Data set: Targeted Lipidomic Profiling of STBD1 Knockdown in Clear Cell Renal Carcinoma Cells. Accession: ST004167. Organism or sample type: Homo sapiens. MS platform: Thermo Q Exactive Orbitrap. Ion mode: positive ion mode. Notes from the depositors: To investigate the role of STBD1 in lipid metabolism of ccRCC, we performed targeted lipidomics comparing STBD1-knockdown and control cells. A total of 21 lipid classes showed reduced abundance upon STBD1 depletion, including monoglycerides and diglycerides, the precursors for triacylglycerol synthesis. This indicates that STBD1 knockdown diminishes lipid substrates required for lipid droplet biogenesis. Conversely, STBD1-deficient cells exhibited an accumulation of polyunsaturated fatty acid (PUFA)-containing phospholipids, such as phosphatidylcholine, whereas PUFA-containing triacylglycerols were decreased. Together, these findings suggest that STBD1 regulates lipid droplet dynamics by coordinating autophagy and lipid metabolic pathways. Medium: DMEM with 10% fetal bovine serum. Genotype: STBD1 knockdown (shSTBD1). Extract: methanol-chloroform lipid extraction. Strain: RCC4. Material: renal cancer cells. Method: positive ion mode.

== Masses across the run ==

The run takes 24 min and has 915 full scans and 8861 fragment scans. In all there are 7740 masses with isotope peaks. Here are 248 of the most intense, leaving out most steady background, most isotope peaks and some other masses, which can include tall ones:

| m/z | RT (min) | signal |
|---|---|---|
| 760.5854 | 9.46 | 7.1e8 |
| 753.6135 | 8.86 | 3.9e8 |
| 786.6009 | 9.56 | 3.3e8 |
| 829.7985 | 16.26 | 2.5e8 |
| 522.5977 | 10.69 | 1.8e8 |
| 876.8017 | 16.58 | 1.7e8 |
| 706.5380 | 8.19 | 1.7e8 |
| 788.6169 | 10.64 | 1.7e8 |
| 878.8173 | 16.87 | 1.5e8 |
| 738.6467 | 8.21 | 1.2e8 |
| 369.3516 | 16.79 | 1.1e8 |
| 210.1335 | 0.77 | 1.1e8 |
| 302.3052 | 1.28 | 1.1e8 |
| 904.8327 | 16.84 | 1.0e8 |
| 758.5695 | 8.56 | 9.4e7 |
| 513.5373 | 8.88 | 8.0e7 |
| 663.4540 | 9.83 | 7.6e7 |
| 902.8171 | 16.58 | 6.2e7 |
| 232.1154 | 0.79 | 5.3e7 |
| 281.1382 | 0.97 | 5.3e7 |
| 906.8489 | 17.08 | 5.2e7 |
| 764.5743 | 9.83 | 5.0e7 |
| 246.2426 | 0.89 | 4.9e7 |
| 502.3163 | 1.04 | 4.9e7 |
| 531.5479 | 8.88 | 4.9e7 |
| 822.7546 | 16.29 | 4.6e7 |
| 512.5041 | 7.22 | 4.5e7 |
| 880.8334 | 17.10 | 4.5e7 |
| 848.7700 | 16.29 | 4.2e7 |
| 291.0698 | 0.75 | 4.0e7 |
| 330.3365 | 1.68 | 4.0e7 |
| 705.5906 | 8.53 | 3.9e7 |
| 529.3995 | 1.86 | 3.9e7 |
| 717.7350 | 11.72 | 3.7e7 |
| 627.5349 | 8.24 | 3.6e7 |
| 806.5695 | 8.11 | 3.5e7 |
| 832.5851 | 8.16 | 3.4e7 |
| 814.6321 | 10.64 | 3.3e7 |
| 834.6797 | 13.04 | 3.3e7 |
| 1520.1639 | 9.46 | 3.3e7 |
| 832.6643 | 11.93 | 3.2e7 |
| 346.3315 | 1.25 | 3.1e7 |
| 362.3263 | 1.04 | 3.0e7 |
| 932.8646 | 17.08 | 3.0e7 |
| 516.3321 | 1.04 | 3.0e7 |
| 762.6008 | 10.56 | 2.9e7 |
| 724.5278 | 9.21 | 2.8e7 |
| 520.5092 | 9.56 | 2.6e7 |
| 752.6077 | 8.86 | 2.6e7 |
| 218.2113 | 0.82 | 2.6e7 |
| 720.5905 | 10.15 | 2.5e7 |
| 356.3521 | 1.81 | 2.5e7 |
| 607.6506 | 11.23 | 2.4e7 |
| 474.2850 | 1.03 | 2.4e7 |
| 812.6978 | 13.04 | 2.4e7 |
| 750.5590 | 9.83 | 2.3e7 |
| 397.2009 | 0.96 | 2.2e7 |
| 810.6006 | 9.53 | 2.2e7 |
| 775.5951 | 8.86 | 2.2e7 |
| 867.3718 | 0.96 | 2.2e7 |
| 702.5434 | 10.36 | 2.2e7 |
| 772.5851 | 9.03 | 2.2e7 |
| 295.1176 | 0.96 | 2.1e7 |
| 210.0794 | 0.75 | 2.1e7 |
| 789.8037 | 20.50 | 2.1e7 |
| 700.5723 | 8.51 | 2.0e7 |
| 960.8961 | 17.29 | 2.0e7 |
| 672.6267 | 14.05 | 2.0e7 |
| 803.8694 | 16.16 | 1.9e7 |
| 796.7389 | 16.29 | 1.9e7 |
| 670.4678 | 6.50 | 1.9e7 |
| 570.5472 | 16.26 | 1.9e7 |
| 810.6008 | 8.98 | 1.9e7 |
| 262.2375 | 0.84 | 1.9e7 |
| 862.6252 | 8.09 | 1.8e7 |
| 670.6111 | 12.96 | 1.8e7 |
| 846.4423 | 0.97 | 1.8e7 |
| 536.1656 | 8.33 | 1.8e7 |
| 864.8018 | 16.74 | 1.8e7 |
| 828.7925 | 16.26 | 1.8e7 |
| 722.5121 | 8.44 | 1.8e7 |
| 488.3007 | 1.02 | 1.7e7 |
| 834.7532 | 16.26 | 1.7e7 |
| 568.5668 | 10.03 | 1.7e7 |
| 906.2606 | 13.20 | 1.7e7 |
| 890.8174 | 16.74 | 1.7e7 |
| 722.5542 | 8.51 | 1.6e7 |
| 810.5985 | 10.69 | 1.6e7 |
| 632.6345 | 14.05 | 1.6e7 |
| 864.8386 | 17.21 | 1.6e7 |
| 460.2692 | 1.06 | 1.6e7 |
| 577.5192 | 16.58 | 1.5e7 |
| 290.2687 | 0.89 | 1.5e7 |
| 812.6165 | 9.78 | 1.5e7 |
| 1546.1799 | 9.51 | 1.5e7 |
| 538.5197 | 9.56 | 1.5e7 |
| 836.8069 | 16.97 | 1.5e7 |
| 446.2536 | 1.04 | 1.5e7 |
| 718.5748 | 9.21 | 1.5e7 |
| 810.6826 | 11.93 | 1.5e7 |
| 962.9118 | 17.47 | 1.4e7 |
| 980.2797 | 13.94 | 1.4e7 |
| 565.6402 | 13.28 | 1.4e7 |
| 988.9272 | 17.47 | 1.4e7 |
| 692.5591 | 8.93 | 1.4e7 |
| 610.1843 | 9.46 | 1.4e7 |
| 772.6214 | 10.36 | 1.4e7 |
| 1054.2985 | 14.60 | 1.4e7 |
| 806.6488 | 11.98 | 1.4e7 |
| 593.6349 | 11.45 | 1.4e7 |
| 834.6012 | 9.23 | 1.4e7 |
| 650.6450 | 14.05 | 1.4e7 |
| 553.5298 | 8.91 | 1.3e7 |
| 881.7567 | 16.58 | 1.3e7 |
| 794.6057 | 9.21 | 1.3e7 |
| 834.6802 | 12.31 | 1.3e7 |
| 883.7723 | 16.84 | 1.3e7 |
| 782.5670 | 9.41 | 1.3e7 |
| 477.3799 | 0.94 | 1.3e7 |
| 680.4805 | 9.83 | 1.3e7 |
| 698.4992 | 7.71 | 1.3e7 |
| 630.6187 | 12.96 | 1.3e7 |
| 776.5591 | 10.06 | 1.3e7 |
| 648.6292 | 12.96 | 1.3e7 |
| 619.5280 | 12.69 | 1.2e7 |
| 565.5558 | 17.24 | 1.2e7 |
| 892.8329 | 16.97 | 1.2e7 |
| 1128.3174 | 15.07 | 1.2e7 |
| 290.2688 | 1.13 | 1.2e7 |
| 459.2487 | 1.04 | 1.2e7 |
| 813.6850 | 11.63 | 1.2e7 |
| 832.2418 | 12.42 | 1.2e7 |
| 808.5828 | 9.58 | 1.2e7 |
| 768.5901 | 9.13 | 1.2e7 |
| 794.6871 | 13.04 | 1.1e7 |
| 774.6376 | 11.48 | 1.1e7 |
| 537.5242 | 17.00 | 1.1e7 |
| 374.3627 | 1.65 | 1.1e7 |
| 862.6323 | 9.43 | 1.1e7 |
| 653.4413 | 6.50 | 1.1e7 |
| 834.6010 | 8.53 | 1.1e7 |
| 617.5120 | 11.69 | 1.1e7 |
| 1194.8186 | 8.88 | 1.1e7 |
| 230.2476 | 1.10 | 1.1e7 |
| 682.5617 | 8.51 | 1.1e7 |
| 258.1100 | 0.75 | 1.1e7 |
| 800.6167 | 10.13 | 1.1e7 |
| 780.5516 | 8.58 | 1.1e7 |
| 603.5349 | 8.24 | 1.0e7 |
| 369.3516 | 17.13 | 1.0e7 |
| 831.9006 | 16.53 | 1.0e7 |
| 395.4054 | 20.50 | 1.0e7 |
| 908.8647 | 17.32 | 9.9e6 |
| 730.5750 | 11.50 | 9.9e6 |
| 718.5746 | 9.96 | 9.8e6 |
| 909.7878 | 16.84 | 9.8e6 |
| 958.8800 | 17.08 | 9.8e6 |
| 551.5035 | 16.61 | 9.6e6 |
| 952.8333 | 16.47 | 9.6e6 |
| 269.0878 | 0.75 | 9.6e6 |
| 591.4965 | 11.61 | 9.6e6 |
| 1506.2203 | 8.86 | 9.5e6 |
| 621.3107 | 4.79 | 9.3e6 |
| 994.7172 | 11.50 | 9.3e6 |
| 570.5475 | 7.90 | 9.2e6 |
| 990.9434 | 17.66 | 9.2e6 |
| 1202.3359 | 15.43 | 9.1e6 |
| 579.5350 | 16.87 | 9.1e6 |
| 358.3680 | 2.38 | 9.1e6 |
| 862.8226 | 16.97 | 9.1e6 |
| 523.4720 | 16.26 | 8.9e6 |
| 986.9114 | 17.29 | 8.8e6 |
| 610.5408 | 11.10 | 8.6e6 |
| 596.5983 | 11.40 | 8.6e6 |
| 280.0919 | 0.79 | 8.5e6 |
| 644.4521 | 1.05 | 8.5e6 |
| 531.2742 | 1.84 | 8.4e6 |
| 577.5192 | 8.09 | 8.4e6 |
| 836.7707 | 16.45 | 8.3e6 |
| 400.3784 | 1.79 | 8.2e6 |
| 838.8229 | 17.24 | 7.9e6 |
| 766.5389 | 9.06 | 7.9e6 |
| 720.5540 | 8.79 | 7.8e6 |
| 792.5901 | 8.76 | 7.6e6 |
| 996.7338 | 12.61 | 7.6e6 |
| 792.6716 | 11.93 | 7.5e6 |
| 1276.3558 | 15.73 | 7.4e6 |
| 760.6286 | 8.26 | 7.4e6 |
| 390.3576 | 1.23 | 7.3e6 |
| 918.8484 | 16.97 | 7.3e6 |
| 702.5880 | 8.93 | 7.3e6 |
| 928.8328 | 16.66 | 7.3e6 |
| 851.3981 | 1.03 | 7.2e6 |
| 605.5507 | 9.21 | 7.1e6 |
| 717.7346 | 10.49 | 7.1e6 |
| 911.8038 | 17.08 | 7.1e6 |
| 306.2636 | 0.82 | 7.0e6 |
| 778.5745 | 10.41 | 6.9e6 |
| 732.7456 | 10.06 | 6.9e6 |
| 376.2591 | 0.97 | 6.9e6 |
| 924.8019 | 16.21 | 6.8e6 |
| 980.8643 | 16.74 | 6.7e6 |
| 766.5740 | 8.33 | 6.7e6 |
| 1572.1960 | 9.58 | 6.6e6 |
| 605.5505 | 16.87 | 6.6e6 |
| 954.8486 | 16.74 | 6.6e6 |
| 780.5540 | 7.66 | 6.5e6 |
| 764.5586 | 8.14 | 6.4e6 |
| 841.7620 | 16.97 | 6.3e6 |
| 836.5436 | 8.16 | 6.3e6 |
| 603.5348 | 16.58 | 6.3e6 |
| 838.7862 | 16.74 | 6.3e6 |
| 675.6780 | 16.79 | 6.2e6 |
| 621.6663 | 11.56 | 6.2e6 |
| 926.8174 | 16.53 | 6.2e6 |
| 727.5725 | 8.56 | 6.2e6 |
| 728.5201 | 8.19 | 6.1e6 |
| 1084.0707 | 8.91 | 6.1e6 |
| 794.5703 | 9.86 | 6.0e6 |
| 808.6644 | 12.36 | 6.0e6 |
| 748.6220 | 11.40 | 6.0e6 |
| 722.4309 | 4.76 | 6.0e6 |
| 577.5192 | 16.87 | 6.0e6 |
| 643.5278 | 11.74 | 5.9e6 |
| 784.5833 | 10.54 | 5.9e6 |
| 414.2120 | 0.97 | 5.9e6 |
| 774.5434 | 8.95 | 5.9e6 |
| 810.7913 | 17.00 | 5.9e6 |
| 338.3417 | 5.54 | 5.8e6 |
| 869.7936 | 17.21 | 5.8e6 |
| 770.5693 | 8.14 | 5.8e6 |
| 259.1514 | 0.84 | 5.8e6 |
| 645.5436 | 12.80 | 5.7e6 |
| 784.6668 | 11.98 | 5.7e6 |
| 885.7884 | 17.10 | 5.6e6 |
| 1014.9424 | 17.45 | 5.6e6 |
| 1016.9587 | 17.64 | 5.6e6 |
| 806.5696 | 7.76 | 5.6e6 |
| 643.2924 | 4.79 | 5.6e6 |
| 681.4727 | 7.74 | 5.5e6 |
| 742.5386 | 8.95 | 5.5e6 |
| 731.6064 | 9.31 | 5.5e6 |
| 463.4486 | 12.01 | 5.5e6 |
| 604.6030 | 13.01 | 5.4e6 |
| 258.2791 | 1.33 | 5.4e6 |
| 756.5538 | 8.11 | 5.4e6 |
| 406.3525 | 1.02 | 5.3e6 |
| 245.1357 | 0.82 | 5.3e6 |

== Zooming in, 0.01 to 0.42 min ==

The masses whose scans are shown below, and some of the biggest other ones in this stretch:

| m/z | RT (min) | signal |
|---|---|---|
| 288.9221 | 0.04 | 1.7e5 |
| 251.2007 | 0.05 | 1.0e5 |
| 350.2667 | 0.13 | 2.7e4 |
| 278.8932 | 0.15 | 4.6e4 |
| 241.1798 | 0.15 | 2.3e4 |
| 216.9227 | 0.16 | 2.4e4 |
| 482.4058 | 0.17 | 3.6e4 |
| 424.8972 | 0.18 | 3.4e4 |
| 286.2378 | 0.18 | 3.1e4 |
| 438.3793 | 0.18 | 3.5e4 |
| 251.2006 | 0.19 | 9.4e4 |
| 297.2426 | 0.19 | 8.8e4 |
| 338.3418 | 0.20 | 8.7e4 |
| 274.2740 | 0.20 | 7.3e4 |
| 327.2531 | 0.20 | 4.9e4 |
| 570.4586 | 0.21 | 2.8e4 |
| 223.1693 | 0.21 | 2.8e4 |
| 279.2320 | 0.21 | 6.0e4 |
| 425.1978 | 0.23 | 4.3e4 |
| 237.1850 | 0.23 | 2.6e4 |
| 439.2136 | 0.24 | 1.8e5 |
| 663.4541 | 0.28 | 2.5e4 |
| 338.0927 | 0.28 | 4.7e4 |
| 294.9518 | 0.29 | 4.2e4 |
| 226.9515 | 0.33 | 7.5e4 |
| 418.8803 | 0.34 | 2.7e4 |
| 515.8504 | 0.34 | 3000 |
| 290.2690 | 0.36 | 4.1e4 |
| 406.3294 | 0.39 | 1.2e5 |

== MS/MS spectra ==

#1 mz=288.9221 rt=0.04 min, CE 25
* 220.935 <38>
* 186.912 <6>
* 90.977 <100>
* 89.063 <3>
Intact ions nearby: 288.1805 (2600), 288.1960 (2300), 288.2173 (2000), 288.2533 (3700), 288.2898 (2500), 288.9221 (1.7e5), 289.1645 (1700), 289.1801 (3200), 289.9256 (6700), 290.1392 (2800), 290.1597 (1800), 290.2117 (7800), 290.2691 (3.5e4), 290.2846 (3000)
Likely inorganic or metal-containing ion.

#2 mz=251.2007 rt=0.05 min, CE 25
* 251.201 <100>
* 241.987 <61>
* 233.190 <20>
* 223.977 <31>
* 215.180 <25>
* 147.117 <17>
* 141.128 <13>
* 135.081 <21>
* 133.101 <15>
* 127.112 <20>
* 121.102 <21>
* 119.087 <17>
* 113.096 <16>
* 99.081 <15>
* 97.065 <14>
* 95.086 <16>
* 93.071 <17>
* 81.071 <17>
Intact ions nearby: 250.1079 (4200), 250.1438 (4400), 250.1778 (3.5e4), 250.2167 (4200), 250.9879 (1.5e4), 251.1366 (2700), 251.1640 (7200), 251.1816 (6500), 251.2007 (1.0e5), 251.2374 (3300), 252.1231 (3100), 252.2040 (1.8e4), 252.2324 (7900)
The ion is C16H27O2+.
Peak assignments:
  81.071 C6H9+
  93.071 C7H9+
  95.086 C7H11+
  97.065 C6H9O+
  99.081 C6H11O+
  113.096 C7H13O+
  119.087 C9H11+
  121.102 C9H13+
  127.112 C8H15O+
  133.101 C10H13+
  135.081 C9H11O+
  141.128 C9H17O+
  147.117 C11H15+
  215.180 C16H23+
  251.201 C16H27O2+ precursor

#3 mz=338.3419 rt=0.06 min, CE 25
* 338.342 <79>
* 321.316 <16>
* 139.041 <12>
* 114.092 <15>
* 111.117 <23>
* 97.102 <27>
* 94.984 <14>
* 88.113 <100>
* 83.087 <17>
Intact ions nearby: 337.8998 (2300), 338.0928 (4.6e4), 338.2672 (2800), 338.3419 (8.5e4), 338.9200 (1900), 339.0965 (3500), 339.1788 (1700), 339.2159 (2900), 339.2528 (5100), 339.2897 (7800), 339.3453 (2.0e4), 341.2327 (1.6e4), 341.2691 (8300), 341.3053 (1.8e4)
Likely the lipid FA 22:1 amide (C22H43NO, [M+H]+).
Peak assignments:
  83.087 C6H11+
  88.113 C5H14N+
  97.102 C7H13+
  111.117 C8H15+
  114.092 C6H12NO+
  321.316 C22H41O+
  338.342 C22H44NO+ precursor

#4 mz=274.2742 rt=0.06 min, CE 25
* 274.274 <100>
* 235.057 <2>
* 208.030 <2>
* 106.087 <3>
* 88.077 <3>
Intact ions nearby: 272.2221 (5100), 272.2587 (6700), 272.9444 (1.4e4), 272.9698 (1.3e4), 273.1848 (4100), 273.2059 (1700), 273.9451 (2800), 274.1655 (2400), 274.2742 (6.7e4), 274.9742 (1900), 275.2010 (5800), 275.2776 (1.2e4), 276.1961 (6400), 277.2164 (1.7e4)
Best ion formula, uncertain: C16H36NO2+. This scan alone may not settle the call.
Peak assignments:
  88.077 C4H10NO+
  106.087 C4H12NO2+
  274.274 C16H36NO2+ precursor

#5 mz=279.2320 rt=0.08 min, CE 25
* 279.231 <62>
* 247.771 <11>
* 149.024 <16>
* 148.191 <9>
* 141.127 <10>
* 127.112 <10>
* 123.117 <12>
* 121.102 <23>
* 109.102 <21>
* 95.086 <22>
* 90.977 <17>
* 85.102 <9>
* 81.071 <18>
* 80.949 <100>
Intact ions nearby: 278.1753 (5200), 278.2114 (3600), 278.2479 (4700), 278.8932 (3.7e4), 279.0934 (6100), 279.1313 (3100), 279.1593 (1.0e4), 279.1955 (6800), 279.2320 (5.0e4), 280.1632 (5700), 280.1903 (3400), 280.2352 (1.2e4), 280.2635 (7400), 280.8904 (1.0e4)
By mass alone: 127.112 C8H15O+, 123.117 C9H15+, 121.102 C9H13+, 109.102 C8H13+, 95.086 C7H11+, 85.102 C6H13+, 81.071 C6H9+. No confident formula. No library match. The spectrum may be mixed.

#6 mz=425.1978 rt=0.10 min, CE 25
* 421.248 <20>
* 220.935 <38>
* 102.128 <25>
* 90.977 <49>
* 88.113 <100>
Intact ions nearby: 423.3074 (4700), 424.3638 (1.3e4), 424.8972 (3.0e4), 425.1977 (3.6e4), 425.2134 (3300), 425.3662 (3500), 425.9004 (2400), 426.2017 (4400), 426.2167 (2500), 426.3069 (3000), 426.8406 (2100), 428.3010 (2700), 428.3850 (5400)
By mass alone: 102.128 C6H16N+, 88.113 C5H14N+. No confident formula. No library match. The spectrum may be mixed.

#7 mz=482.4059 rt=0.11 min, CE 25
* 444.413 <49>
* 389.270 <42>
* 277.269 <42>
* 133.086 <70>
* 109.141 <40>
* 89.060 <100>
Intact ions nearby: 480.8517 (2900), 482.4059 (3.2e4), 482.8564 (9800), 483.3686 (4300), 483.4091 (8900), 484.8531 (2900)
The ion is C25H56NO7+. This scan alone may not settle the call. Some main peaks are unassigned, so the spectrum may be mixed.

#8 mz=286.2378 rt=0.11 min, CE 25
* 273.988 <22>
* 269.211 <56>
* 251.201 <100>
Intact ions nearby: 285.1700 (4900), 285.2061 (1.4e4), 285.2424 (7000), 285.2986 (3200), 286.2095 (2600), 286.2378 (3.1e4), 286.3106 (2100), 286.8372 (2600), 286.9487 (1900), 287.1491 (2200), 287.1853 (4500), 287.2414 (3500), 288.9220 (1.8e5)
The ion is C16H32NO3+.

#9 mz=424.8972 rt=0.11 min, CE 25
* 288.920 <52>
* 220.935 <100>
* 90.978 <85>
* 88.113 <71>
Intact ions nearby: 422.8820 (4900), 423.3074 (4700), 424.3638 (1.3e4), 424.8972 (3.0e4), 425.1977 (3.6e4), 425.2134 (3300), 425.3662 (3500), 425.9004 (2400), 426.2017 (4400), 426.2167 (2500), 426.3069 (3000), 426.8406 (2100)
Likely inorganic or metal-containing ion. The spectrum may be mixed.

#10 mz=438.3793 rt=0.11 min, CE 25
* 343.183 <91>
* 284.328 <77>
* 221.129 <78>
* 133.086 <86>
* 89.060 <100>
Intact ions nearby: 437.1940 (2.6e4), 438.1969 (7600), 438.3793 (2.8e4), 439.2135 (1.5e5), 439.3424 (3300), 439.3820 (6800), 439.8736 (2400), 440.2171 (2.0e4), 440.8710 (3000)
The ion is C23H52NO6+. This scan alone may not settle the call.

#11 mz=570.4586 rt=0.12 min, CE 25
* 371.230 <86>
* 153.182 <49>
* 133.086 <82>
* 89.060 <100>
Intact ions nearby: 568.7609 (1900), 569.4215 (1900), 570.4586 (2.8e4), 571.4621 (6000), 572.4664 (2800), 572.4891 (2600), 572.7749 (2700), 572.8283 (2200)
Ion C29H64NO9+, likely [M+NH4]+ of C29H60O9; structure open. This scan alone may not settle the call.
Peak assignments:
  89.060 C4H9O2+
  133.086 C6H13O3+
  371.230 C16H35O9+

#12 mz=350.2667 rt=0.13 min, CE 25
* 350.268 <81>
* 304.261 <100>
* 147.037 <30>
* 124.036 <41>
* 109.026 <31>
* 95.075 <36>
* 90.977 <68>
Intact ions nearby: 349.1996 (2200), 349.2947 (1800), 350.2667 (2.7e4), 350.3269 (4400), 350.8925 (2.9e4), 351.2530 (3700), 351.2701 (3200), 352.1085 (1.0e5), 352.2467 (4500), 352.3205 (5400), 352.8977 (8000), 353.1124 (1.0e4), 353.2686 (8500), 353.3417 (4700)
Best ion formula, uncertain: C19H37NNaO3+. This scan alone may not settle the call.

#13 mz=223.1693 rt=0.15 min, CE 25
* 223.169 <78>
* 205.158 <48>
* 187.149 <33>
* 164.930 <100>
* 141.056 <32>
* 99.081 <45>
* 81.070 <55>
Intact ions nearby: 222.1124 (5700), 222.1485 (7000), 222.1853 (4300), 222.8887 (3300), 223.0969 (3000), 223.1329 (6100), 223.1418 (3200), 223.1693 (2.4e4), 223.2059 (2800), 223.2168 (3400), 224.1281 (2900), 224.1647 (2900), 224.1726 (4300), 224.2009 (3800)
Best ion formula, uncertain: C14H23O2+. The spectrum may be mixed.

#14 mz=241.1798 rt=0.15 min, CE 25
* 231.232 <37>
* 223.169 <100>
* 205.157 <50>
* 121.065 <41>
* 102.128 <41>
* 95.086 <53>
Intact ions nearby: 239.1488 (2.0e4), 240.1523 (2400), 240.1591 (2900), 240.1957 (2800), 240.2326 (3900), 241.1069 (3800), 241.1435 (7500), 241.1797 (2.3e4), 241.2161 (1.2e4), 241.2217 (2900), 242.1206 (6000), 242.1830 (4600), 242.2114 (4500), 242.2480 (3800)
Best ion formula, uncertain: C14H25O3+. The spectrum may be mixed.

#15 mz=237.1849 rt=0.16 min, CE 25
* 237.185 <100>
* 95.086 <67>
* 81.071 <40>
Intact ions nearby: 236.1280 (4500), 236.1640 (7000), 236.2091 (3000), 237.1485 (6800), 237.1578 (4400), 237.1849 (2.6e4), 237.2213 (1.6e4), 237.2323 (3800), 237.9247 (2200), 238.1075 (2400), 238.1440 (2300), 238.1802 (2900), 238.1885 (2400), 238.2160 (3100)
The ion is C15H25O2+. Likely class: Prenol lipids. This scan alone may not settle the call. The spectrum may be mixed.
Peak assignments:
  81.071 C6H9+
  95.086 C7H11+
  237.185 C15H25O2+ precursor
Structure candidates for C15H24O2 [M+H]+, most likely first:
  Capsidiol, C=C(C)C1CC=C2C(O)CC(O)C(C)C2(C)C1 0.29
  Capnell-9(12)-ene-8beta,10alpha-diol, C=C1C(O)CC2CC3(C)CCC(C)(C)C3C12O 0.04
  C=C1CCC2(C(C)C)OC2C2C1CCC2(C)O 0.04
  not listed 0.63

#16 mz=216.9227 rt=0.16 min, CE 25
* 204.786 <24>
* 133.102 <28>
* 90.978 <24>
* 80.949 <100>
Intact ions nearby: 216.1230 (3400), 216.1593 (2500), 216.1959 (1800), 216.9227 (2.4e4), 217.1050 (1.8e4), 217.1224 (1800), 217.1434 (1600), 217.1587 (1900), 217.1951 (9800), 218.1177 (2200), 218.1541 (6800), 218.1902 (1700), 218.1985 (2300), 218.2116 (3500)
Likely inorganic or metal-containing ion. The spectrum may be mixed.

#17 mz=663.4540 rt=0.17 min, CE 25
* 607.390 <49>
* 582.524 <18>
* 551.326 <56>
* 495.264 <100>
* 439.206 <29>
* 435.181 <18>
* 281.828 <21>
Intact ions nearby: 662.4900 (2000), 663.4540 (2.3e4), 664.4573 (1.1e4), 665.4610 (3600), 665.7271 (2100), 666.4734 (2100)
The ion is C42H64O4P+. This scan alone may not settle the call.

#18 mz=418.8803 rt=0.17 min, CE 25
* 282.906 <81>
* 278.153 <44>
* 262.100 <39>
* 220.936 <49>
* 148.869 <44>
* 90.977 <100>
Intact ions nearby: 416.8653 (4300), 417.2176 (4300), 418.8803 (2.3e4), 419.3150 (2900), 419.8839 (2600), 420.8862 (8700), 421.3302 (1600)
Likely inorganic or metal-containing ion.

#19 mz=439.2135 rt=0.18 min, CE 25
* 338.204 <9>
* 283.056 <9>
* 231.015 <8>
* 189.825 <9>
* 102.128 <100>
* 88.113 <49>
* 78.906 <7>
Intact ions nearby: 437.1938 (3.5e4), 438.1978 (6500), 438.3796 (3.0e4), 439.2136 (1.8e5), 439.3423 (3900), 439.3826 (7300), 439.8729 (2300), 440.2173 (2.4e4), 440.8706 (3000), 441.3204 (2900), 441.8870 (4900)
By mass alone: 102.128 C6H16N+, 88.113 C5H14N+. No confident formula. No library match.

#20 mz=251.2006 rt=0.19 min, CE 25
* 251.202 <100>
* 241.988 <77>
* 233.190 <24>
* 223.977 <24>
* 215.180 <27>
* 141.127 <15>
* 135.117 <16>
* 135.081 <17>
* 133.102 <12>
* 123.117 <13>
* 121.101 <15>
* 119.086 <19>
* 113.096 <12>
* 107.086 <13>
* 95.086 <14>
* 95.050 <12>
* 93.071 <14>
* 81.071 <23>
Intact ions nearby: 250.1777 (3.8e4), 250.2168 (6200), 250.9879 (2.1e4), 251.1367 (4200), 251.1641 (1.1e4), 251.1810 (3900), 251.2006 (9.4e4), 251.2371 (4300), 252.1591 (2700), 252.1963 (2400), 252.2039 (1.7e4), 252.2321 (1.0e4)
The ion is C16H27O2+.
Peak assignments:
  81.071 C6H9+
  93.071 C7H9+
  95.050 C6H7O+
  95.086 C7H11+
  107.086 C8H11+
  113.096 C7H13O+
  119.086 C9H11+
  121.101 C9H13+
  123.117 C9H15+
  133.102 C10H13+
  135.081 C9H11O+
  135.117 C10H15+
  215.180 C16H23+
  251.202 C16H27O2+ precursor

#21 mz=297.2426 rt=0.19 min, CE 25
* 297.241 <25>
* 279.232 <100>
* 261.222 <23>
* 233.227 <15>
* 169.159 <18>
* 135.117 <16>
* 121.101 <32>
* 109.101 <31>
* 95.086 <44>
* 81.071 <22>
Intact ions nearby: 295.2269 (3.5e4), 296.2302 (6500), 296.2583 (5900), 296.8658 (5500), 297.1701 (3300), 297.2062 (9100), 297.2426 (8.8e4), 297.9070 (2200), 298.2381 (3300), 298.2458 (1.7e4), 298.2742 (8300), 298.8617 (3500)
The ion is C18H33O3+.
Peak assignments:
  81.071 C6H9+
  95.086 C7H11+
  109.101 C8H13+
  121.101 C9H13+
  135.117 C10H15+
  169.159 C11H21O+
  233.227 C17H29+
  261.222 C18H29O+
  297.241 C18H33O3+ precursor

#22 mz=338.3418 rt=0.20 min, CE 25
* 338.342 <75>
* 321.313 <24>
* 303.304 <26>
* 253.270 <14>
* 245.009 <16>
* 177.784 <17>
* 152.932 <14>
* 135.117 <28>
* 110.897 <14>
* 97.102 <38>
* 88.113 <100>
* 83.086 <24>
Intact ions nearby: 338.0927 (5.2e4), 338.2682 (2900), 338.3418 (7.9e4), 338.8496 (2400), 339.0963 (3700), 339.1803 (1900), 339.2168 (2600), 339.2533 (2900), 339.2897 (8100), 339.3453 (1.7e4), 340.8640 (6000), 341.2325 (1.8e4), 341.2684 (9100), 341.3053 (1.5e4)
Best ion formula, uncertain: C22H44NO+. This scan alone may not settle the call.
Peak assignments:
  83.086 C6H11+
  88.113 C5H14N+
  97.102 C7H13+
  135.117 C10H15+
  338.342 C22H44NO+ precursor
Structure candidates for C22H43NO [M+H]+, most likely first:
  N-pentylheptadec-9-enamide, CCCCCCCC=CCCCCCCCC(=O)NCCCCC 0.31
  not listed 0.69

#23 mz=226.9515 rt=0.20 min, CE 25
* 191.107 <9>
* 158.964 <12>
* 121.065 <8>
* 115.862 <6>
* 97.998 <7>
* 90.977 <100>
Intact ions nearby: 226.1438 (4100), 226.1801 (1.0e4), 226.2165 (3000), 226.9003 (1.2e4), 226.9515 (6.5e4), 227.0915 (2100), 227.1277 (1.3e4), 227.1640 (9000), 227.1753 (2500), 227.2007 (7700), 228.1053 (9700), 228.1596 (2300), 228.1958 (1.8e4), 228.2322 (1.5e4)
Likely salt cluster ion.

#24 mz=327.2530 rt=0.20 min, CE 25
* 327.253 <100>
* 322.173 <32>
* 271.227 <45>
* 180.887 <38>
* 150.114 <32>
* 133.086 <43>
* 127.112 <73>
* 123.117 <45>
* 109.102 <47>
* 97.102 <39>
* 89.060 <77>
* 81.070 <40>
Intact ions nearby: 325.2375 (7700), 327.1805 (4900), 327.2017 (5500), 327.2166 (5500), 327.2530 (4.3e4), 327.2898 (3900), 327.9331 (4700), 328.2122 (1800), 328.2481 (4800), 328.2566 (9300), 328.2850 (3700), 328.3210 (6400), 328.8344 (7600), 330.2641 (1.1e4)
Ion C19H35O4+, likely [M+H]+ of C19H34O4; structure open.
Peak assignments:
  81.070 C6H9+
  97.102 C7H13+
  109.102 C8H13+
  123.117 C9H15+
  127.112 C8H15O+
  327.253 C19H35O4+ precursor

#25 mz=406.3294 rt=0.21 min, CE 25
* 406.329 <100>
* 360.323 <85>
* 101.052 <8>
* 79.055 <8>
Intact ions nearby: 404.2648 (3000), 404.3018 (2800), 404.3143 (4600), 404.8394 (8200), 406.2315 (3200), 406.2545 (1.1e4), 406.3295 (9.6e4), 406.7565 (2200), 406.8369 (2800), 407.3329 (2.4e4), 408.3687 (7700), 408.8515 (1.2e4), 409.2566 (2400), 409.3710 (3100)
Best ion formula, uncertain: C23H45NNaO3+. This scan alone may not settle the call.

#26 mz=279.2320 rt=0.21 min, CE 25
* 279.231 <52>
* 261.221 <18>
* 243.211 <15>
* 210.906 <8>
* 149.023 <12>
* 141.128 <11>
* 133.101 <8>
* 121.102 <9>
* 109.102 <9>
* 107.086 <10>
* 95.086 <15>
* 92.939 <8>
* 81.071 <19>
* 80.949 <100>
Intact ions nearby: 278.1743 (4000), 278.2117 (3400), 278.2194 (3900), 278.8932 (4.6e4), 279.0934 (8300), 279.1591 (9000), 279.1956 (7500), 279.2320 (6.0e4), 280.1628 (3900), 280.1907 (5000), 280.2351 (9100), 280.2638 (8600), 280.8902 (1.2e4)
By mass alone: 141.128 C9H17O+, 133.101 C10H13+, 121.102 C9H13+, 109.102 C8H13+, 107.086 C8H11+, 95.086 C7H11+, 81.071 C6H9+. No confident formula. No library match. The spectrum may be mixed.

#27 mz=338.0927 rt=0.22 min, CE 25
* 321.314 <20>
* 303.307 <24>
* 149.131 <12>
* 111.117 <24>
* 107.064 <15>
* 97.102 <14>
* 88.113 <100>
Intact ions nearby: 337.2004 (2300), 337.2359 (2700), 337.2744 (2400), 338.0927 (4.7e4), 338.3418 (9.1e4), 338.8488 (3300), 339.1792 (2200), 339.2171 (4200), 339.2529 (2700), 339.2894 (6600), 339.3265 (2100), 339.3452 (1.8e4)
By mass alone: 111.117 C8H15+, 97.102 C7H13+, 88.113 C5H14N+. No confident formula. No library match. The spectrum may be mixed.

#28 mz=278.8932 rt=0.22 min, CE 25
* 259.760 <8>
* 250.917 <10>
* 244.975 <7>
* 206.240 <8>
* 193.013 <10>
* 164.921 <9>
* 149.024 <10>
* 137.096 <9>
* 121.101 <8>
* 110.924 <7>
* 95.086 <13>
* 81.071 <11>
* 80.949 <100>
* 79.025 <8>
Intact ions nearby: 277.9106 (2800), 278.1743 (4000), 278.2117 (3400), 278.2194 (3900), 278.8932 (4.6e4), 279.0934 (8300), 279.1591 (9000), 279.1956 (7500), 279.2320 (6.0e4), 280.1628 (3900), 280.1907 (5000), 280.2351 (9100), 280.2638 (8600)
Likely inorganic or metal-containing ion. This scan alone may not settle the call. The spectrum may be mixed.

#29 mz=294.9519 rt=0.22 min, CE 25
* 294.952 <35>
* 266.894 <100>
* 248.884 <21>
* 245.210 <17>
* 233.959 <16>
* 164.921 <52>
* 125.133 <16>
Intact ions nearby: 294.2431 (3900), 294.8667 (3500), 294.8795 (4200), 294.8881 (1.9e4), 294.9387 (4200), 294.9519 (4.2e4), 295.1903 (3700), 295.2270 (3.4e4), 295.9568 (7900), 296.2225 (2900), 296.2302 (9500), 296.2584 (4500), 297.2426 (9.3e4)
Likely inorganic or metal-containing ion. This scan alone may not settle the call. The spectrum may be mixed.

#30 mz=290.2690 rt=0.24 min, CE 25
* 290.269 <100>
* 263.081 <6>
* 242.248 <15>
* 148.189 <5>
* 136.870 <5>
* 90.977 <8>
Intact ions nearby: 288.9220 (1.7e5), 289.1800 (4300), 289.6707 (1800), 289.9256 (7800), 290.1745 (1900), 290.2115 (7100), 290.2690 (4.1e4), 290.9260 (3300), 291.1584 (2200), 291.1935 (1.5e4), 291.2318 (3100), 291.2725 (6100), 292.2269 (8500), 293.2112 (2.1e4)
Best ion formula, uncertain: C16H36NO3+.

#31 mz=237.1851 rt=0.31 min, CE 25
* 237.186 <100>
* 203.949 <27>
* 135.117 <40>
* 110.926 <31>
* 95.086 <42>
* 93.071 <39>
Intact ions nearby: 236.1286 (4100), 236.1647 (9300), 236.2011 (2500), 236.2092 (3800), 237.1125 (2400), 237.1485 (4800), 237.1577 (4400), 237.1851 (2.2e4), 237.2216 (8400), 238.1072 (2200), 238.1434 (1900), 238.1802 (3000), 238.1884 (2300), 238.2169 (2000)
The ion is C15H25O2+.
Peak assignments:
  93.071 C7H9+
  95.086 C7H11+
  135.117 C10H15+
  237.186 C15H25O2+ precursor
Structure candidates for C15H24O2 [M+H]+, most likely first:
  C=C(C)C1CC=C(C)C(OC(=O)CC(C)C)C1 0.13
  (4-prop-1-en-2-ylcyclohexen-1-yl)methyl 3-methylbutanoate, C=C(C)C1CC=C(COC(=O)CC(C)C)CC1 0.08
  CCC(C)C(=O)OC=C(C)C1CC=C(C)CC1 0.06
  Limonen-6-ol, pivalate, C=C(C)C1CC=C(C)C(OC(=O)C(C)(C)C)C1 0.03
  not listed 0.70

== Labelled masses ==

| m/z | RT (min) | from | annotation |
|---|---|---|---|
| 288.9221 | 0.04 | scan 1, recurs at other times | probably an inorganic or metal-containing ion (perhaps background, or a peak's tail) |
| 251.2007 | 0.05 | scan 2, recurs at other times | C16H27O2+ (perhaps background, or a peak's tail) |
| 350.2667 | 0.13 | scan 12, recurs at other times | tentatively C19H37NNaO3+ (perhaps background, or a peak's tail) |
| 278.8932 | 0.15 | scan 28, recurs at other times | probably an inorganic or metal-containing ion (perhaps background, or a peak's tail) |
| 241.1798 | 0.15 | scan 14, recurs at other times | tentatively C14H25O3+ (the spectrum may be mixed) (perhaps background, or a peak's tail) |
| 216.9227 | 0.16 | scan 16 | probably an inorganic or metal-containing ion |
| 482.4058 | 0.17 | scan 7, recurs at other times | probably C25H56NO7+ (the spectrum may be mixed) (perhaps background, or a peak's tail) |
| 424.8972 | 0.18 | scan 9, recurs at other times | probably an inorganic or metal-containing ion (perhaps background, or a peak's tail) |
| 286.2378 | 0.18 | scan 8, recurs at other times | probably C16H32NO3+ (perhaps background, or a peak's tail) |
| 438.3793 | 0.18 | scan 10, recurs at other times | probably C23H52NO6+ (perhaps background, or a peak's tail) |
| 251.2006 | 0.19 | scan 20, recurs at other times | C16H27O2+ (perhaps background, or a peak's tail) |
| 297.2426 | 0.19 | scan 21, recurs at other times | C18H33O3+ (perhaps background, or a peak's tail) |
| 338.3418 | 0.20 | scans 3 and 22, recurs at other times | likely FA 22:1 amide, C22H43NO [M+H]+, usually a lab contaminant (perhaps background, or a peak's tail) |
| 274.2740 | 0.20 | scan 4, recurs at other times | tentatively C16H36NO2+ (perhaps background, or a peak's tail) |
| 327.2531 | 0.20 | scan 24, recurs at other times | probably C19H34O4 [M+H]+ (perhaps background, or a peak's tail) |
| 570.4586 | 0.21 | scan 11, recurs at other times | probably C29H60O9 [M+NH4]+ (perhaps background, or a peak's tail) |
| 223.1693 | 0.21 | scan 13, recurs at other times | tentatively C14H23O2+ (the spectrum may be mixed) (perhaps background, or a peak's tail) |
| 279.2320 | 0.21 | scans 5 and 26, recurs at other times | unknown (perhaps background, or a peak's tail) |
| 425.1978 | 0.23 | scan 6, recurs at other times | unknown (perhaps background, or a peak's tail) |
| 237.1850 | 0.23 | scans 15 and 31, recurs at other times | probably C15H25O2+ (the spectrum may be mixed) (perhaps background, or a peak's tail) |
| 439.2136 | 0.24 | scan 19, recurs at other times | unknown (perhaps background, or a peak's tail) |
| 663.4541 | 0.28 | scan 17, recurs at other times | probably C42H64O4P+ (perhaps background, or a peak's tail) |
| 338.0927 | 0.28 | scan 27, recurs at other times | unknown (perhaps background, or a peak's tail) |
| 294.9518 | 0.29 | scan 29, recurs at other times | probably an inorganic or metal-containing ion (perhaps background, or a peak's tail) |
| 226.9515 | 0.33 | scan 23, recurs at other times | probably a salt cluster ion (perhaps background, or a peak's tail) |
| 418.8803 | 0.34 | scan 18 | probably an inorganic or metal-containing ion |
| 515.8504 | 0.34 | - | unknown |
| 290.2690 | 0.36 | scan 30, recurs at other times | tentatively C16H36NO3+ (perhaps background, or a peak's tail) |
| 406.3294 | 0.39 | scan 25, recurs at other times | tentatively C23H45NNaO3+ (perhaps background, or a peak's tail) |